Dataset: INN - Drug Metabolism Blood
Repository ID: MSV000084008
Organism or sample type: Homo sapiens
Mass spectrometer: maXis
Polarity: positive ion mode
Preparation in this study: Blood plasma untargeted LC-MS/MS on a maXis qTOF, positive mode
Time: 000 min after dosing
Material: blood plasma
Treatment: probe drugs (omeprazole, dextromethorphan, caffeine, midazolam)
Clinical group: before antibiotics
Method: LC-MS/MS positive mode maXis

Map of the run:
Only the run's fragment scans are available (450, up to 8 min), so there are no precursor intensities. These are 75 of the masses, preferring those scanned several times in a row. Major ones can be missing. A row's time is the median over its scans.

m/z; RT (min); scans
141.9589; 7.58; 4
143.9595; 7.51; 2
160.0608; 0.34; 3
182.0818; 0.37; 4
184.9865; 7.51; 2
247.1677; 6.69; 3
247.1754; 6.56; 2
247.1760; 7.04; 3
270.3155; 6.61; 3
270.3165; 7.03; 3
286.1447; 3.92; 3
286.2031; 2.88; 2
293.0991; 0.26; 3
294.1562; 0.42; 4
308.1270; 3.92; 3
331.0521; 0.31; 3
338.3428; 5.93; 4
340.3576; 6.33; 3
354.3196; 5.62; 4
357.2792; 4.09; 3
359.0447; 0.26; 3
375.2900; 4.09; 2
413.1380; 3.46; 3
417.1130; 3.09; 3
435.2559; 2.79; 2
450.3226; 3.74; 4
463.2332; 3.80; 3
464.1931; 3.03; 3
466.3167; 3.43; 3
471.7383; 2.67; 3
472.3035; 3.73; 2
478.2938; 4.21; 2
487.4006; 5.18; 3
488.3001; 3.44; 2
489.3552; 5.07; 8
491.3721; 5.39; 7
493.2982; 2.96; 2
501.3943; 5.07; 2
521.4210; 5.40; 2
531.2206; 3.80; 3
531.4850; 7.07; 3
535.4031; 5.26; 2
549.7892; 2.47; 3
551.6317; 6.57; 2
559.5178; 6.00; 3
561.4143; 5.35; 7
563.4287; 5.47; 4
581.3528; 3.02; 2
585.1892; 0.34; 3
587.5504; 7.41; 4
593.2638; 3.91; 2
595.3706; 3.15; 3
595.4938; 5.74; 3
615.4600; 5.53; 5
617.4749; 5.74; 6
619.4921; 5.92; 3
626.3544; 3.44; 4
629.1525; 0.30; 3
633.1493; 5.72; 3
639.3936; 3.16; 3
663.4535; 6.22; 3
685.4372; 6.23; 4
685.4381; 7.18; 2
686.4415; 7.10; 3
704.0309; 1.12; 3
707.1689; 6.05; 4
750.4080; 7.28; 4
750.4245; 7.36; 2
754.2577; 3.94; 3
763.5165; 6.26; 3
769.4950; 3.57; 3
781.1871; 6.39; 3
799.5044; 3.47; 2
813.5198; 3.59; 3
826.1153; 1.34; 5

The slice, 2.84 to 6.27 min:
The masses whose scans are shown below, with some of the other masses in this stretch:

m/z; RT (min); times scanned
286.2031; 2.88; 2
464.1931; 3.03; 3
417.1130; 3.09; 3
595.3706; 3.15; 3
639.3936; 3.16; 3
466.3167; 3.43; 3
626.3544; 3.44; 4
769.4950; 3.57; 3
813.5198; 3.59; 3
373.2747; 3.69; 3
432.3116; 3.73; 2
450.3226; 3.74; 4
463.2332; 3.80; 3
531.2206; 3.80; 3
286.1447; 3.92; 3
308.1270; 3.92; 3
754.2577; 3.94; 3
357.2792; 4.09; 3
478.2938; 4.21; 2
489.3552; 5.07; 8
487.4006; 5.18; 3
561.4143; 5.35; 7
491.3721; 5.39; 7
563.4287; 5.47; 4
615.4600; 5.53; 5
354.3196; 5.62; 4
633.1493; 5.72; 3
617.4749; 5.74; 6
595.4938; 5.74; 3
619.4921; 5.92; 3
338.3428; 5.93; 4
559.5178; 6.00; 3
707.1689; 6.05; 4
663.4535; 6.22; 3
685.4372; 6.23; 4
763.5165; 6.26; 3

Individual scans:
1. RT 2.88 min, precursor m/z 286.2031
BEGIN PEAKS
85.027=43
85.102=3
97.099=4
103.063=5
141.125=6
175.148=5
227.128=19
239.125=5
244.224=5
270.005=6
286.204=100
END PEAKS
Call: Composition C15H28NO4+; not identified further. (p = 1.00).
Annotated peaks:
  286.204 = C15H28NO4+ precursor
  227.128 = C12H19O4+ (C3H9N lost)
  175.148 = C13H19+
  85.102 = C6H13+
  85.027 = C4H5O2+

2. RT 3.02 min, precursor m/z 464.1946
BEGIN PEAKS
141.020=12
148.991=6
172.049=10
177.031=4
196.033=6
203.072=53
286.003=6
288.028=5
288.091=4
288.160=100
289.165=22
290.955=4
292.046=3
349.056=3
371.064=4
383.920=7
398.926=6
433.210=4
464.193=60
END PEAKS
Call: C23H30NO9+; most likely C23H29NO9 as [M+H]+. No structure assigned. (p = 0.92).
Candidates for C23H29NO9 [M+H]+, with the chance of each:
  COc1cc(C=CC=CC(=O)N2CCCCC2)ccc1OC1OC(C(=O)O)C(O)C(O)C1O (in silico): 20%
  other: 80%
Annotated peaks:
  464.193 = C23H30NO9+ precursor
  288.160 = C17H22NO3+
  141.020 = C6H5O4+

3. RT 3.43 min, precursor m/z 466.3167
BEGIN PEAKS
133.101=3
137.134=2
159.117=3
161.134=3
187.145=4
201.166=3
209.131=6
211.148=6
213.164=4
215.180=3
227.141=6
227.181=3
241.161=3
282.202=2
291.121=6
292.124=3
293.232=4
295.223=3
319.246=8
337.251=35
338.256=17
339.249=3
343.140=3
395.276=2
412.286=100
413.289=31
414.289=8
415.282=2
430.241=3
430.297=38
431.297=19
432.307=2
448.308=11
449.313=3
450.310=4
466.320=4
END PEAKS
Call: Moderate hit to glycocholic acid, CC(CCC(=O)NCC(=O)O)C1CCC2C3C(O)CC4CC(O)CCC4(C)C3CC(O)C12C; C26H43NO6 as [M+H]+. The formula is firmer than the structure.
Annotated peaks:
  466.320 = C26H44NO6+ precursor
  448.308 = C26H42NO5+ (H2O lost)
  430.297 = C26H40NO4+ (2 H2O lost)
  412.286 = C26H38NO3+ (3 H2O lost)
  337.251 = C24H33O+
  293.232 = C15H33O5+
  241.161 = C17H21O+
  227.181 = C17H23+
  227.141 = C16H19O+
  215.180 = C16H23+
  213.164 = C16H21+
  211.148 = C16H19+
  209.131 = C16H17+
  201.166 = C15H21+
  159.117 = C12H15+

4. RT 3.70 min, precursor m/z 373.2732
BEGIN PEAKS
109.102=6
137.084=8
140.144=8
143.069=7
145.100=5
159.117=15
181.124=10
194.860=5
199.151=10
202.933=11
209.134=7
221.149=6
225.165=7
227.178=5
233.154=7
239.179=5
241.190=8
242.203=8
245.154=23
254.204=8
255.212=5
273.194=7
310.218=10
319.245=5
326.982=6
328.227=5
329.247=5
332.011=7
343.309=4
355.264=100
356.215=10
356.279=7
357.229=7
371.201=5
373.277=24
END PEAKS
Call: Composition C24H37O3+; not identified further. (p = 0.97). Class: Steroids and steroid derivatives.
Annotated peaks:
  373.277 = C24H37O3+ precursor
  355.264 = C24H35O2+ (H2O lost)
  329.247 = C22H33O2+ (C2H4O lost)
  319.245 = C24H31+ (3 H2O lost)
  255.212 = C19H27+
  245.154 = C16H21O2+
  239.179 = C18H23+
  233.154 = C15H21O2+
  227.178 = C17H23+
  225.165 = C17H21+
  181.124 = C11H17O2+
  159.117 = C12H15+
  145.100 = C11H13+
  143.069 = C7H11O3+
  109.102 = C8H13+

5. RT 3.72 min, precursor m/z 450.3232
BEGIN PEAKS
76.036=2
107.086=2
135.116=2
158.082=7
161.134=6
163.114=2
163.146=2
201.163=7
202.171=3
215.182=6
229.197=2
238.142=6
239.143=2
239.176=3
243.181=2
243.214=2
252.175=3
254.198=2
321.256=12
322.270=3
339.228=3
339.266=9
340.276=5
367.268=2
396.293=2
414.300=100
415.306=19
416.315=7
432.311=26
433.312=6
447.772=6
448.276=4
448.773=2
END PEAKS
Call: Tentative: Glycoursodeoxycholic acid (C26H43NO5, [M+H]+), CC12CCC(O)CC1CC(O)C1C2CCC2(C)C(C(C)CCC(=O)NCC(=O)O)CCC12, or a close isomer. Could also be glycodeoxycholic acid (CC(CCC(=O)NCC(=O)O)C1CCC2C3CCC4CC(O)CCC4(C)C3CC(O)C12C).
Annotated peaks:
  432.311 = C26H42NO4+ (H2O lost)
  414.300 = C26H40NO3+ (2 H2O lost)
  339.266 = C24H35O+
  321.256 = C24H33+
  238.142 = C13H20NO3+
  229.197 = C17H25+
  215.182 = C16H23+
  201.163 = C15H21+
  161.134 = C12H17+
  158.082 = C7H12NO3+
  135.116 = C10H15+

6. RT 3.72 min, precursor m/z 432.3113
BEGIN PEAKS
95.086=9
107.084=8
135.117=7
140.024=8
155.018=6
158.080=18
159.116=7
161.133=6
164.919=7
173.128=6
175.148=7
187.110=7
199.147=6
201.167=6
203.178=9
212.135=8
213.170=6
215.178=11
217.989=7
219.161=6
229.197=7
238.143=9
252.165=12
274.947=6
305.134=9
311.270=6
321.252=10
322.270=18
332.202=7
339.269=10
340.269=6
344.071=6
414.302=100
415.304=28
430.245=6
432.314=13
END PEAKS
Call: Appears at about the same time as scan 5, and together they fit one molecule, C26H43NO5, as [M+H]+ there and [M+H-H2O]+ here. The ion is then C26H42NO4+.
Annotated peaks:
  432.314 = C26H42NO4+ precursor
  414.302 = C26H40NO3+ (H2O lost)
  339.269 = C24H35O+ (C2H7NO3 lost)
  238.143 = C13H20NO3+
  229.197 = C17H25+
  219.161 = C11H23O4+
  215.178 = C16H23+
  203.178 = C15H23+
  199.147 = C15H19+
  187.110 = C13H15O+
  175.148 = C13H19+
  161.133 = C12H17+
  159.116 = C12H15+
  158.080 = C7H12NO3+
  135.117 = C10H15+
  107.084 = C8H11+
  95.086 = C7H11+

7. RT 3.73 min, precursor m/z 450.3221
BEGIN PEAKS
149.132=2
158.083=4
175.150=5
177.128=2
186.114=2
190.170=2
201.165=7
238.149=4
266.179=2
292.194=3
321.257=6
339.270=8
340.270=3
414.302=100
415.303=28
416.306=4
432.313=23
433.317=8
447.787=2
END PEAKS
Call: C26H43NO5, [M+H]+: Glycoursodeoxycholic acid or an isomer (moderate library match). CC12CCC3C(C(O)CC4CC(O)CCC43C)C1CCC2C(C)CCC(=O)NCC(=O)O Could also be Glycohyodeoxycholic acid (CC(CCC(=O)NCC(=O)O)C1CCC2C3CC(O)C4CC(O)CCC4(C)C3CCC12C).
Annotated peaks:
  432.313 = C26H42NO4+ (H2O lost)
  414.302 = C26H40NO3+ (2 H2O lost)
  339.270 = C24H35O+
  321.257 = C24H33+
  201.165 = C15H21+
  177.128 = C12H17O+
  158.083 = C7H12NO3+

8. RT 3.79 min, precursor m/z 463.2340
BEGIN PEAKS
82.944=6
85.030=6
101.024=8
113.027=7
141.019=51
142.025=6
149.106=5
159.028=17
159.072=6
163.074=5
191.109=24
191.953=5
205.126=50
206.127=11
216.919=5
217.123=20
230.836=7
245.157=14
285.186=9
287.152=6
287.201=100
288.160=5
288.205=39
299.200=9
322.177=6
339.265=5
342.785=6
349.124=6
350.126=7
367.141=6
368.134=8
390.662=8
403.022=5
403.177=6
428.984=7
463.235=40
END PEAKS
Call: Composition C25H35O8+; not identified further. (p = 0.97).
Annotated peaks:
  463.235 = C25H35O8+ precursor
  403.177 = C22H27O7+ (C3H8O lost)
  367.141 = C18H23O8+ (C7H12 lost)
  349.124 = C18H21O7+
  299.200 = C20H27O2+
  287.201 = C19H27O2+
  287.152 = C14H23O6+
  285.186 = C19H25O2+
  217.123 = C14H17O2+
  191.109 = C12H15O2+
  163.074 = C10H11O2+
  159.028 = C6H7O5+
  141.019 = C6H5O4+
  101.024 = C4H5O3+
  85.030 = C4H5O2+

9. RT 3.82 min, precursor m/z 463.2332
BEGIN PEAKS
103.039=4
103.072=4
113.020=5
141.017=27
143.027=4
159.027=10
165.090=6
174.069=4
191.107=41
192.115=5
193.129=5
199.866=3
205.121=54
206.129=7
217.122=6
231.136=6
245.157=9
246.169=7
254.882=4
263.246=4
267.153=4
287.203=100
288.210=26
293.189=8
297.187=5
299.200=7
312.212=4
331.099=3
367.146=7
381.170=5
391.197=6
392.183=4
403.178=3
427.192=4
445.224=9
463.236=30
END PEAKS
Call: Composition C25H35O8+; not identified further. (p = 0.97).
Annotated peaks:
  463.236 = C25H35O8+ precursor
  445.224 = C25H33O7+ (H2O lost)
  381.170 = C23H25O5+
  299.200 = C20H27O2+
  297.187 = C20H25O2+
  293.189 = C21H25O+
  287.203 = C19H27O2+
  231.136 = C15H19O2+
  217.122 = C14H17O2+
  205.121 = C13H17O2+
  191.107 = C12H15O2+
  165.090 = C10H13O2+
  159.027 = C6H7O5+
  141.017 = C6H5O4+

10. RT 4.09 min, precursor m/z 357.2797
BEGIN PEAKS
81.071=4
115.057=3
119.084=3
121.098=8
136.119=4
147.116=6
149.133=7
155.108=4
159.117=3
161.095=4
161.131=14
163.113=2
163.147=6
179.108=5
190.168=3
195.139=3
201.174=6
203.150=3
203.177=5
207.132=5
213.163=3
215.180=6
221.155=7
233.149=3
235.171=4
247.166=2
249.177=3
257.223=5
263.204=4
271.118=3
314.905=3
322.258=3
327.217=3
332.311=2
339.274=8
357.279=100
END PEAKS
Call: Composition C24H37O2+; not identified further. (p = 0.98).
Annotated peaks:
  357.279 = C24H37O2+ precursor
  257.223 = C19H29+
  235.171 = C15H23O2+
  221.155 = C14H21O2+
  215.180 = C16H23+
  213.163 = C16H21+
  195.139 = C12H19O2+
  179.108 = C11H15O2+
  163.147 = C12H19+
  163.113 = C11H15O+
  161.131 = C12H17+
  161.095 = C11H13O+
  159.117 = C12H15+
  155.108 = C9H15O2+
  149.133 = C11H17+
  147.116 = C11H15+
  119.084 = C9H11+
  81.071 = C6H9+

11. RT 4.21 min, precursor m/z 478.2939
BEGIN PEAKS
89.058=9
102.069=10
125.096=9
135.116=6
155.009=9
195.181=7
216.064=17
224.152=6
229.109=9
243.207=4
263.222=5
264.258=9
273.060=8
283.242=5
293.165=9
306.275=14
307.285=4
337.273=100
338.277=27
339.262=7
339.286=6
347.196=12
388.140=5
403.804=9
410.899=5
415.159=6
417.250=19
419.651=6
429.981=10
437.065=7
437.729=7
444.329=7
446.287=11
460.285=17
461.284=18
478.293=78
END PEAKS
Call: LPE 18:2, C23H44NO7P, [M+H]+; lysophosphatidylethanolamine by its class-specific fragments. The chain is known only by its carbons and double bonds.
Annotated peaks:
  478.293 = C23H45NO7P+ precursor
  460.285 = C23H43NO6P+ (H2O lost)
  347.196 = C17H32O5P+
  339.286 = C21H39O3+
  337.273 = C21H37O3+
  283.242 = C21H31+
  263.222 = C14H31O4+
  155.009 = C3H8O5P+
  135.116 = C10H15+
  125.096 = C8H13O+
  89.058 = C4H9O2+

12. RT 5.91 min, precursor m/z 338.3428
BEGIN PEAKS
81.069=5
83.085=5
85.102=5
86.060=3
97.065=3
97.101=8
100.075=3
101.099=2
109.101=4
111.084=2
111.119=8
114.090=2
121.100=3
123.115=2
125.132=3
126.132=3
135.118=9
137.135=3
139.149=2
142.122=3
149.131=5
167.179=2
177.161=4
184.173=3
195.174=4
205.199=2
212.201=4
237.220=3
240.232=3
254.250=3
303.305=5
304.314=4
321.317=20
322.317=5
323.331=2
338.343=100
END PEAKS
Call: C22H43NO, [M+H]+: FA 22:1 amide or an isomer (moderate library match).
Annotated peaks:
  338.343 = C22H44NO+ precursor
  321.317 = C22H41O+ (NH3 lost)
  303.305 = C22H39+ (H2O + NH3 lost)
  254.250 = C16H32NO+ (C6H12 lost)
  240.232 = C15H30NO+ (C7H14 lost)
  212.201 = C13H26NO+
  195.174 = C13H23O+
  149.131 = C11H17+
  142.122 = C8H16NO+
  139.149 = C10H19+
  135.118 = C10H15+
  125.132 = C9H17+
  121.100 = C9H13+
  114.090 = C6H12NO+
  111.119 = C8H15+
  109.101 = C8H13+
  100.075 = C5H10NO+
  97.101 = C7H13+
  97.065 = C6H9O+
  86.060 = C4H8NO+
  85.102 = C6H13+
  83.085 = C6H11+
  81.069 = C6H9+

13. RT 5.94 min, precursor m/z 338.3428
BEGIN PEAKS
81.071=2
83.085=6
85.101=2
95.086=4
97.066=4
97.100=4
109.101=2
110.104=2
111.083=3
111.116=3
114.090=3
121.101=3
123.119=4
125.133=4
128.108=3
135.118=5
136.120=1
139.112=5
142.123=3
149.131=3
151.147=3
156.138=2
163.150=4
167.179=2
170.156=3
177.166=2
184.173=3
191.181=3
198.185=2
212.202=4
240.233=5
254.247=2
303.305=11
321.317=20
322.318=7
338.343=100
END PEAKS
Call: C22H44NO+; most likely C22H43NO as [M+H]+. No structure assigned. (p = 0.97). Class: Fatty Acyls.
Annotated peaks:
  338.343 = C22H44NO+ precursor
  321.317 = C22H41O+ (NH3 lost)
  303.305 = C22H39+ (H2O + NH3 lost)
  254.247 = C16H32NO+ (C6H12 lost)
  240.233 = C15H30NO+ (C7H14 lost)
  212.202 = C13H26NO+
  198.185 = C12H24NO+
  177.166 = C13H21+
  170.156 = C10H20NO+
  167.179 = C12H23+
  156.138 = C9H18NO+
  151.147 = C11H19+
  149.131 = C11H17+
  142.123 = C8H16NO+
  139.112 = C9H15O+
  135.118 = C10H15+
  128.108 = C7H14NO+
  125.133 = C9H17+
  121.101 = C9H13+
  114.090 = C6H12NO+
  111.116 = C8H15+
  109.101 = C8H13+
  97.100 = C7H13+
  97.066 = C6H9O+
  95.086 = C7H11+
  85.101 = C6H13+
  83.085 = C6H11+
  81.071 = C6H9+

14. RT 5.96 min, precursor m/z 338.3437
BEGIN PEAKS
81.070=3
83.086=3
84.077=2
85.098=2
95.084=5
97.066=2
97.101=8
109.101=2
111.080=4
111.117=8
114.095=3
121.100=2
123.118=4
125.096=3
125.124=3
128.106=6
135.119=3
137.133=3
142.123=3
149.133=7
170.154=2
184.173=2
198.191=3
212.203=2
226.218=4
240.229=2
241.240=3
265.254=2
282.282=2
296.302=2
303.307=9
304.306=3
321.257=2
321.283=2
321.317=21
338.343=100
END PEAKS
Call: C22H44NO+; most likely C22H43NO as [M+H]+. No structure assigned. (p = 0.96).
Annotated peaks:
  338.343 = C22H44NO+ precursor
  321.317 = C22H41O+ (NH3 lost)
  303.307 = C22H39+ (H2O + NH3 lost)
  282.282 = C18H36NO+ (C4H8 lost)
  265.254 = C18H33O+ (C4H11N lost)
  226.218 = C14H28NO+
  212.203 = C13H26NO+
  170.154 = C10H20NO+
  149.133 = C11H17+
  142.123 = C8H16NO+
  137.133 = C10H17+
  128.106 = C7H14NO+
  125.096 = C8H13O+
  123.118 = C9H15+
  121.100 = C9H13+
  111.117 = C8H15+
  111.080 = C7H11O+
  109.101 = C8H13+
  97.101 = C7H13+
  97.066 = C6H9O+
  95.084 = C7H11+
  83.086 = C6H11+
  81.070 = C6H9+

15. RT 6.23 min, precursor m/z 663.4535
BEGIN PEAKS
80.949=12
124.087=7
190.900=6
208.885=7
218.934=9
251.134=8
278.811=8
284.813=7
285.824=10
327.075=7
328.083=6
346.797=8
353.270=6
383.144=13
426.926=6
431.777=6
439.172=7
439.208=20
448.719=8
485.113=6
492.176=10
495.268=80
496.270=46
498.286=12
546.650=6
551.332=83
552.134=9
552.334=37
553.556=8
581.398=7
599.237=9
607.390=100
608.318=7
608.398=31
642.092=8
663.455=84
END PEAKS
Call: [M+H]+ of C42H63O4P. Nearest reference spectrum Tris(2,4-di-tert-butylphenyl)phosphate, CC(C)(C)c1ccc(OP(=O)(Oc2ccc(C(C)(C)C)cc2C(C)(C)C)Oc2ccc(C(C)(C)C)cc2C(C)(C)C)c(C(C)(C)C)c1; the fit is partial, so an isomer is as likely.
Annotated peaks:
  663.455 = C42H64O4P+ precursor
  607.390 = C38H56O4P+ (C4H8 lost)
  551.332 = C34H48O4P+
  495.268 = C30H40O4P+
  439.208 = C26H32O4P+
  383.144 = C22H24O4P+
  327.075 = C18H16O4P+

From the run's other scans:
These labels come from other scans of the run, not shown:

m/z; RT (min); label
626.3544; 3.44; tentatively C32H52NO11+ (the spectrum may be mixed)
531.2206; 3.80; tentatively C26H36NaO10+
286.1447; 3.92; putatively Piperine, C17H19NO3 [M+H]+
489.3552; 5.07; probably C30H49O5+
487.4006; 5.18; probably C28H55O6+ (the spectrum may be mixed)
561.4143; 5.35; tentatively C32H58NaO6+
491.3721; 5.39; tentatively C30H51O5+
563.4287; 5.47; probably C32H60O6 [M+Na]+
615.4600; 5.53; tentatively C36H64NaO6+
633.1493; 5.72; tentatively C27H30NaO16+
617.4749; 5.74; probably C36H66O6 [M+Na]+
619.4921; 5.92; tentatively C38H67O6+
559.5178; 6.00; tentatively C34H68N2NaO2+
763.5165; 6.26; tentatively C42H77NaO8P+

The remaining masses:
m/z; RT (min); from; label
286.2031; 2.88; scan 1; C15H28NO4+
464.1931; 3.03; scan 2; probably C23H29NO9 [M+H]+
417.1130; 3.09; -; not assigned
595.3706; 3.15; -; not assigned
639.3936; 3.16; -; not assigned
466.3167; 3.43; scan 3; tentatively glycocholic acid or an isomer, C26H43NO6 [M+H]+
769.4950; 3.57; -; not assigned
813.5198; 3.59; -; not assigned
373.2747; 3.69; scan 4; C24H37O3+
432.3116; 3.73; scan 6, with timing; probably [M+H-H2O]+ of the molecule that gives 450.3226 (tentatively Glycoursodeoxycholic acid or an isomer)
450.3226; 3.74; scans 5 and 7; tentatively Glycoursodeoxycholic acid or an isomer, C26H43NO5 [M+H]+
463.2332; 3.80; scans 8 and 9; C25H35O8+
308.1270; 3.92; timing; probably [M+Na]+ of the molecule that gives 286.1447 (putatively Piperine)
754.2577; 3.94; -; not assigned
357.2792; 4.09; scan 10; C24H37O2+
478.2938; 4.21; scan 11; LPE 18:2, C23H44NO7P [M+H]+
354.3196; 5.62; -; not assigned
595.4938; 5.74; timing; probably [M+H]+ of the molecule that gives 617.4749 (C36H66O6)
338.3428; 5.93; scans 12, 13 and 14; tentatively FA 22:1 amide or an isomer, C22H43NO [M+H]+, usually a lab contaminant
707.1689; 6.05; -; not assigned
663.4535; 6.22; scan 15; tentatively Tris(2,4-di-tert-butylphenyl)phosphate or an isomer, C42H63O4P [M+H]+, usually a lab contaminant
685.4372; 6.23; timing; probably [M+Na]+ of the molecule that gives 663.4535 (tentatively Tris(2,4-di-tert-butylphenyl)phosphate or an isomer), usually a lab contaminant

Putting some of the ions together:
- At 3.74 min, 2 masses probably come from one molecule, tentatively Glycoursodeoxycholic acid or an isomer (C26H43NO5): 450.3226 [M+H]+ and 432.3116 [M+H-H2O]+.
- At 3.92 min, 2 masses probably come from one molecule, putatively Piperine (C17H19NO3): 286.1447 [M+H]+ and 308.1270 [M+Na]+.
- At 5.74 min, 2 masses probably come from one molecule, C36H66O6: 617.4749 [M+Na]+ and 595.4938 [M+H]+.
- At 6.22 min, 2 masses probably come from one molecule, tentatively Tris(2,4-di-tert-butylphenyl)phosphate or an isomer (C42H63O4P), usually a lab contaminant: 663.4535 [M+H]+ and 685.4372 [M+Na]+.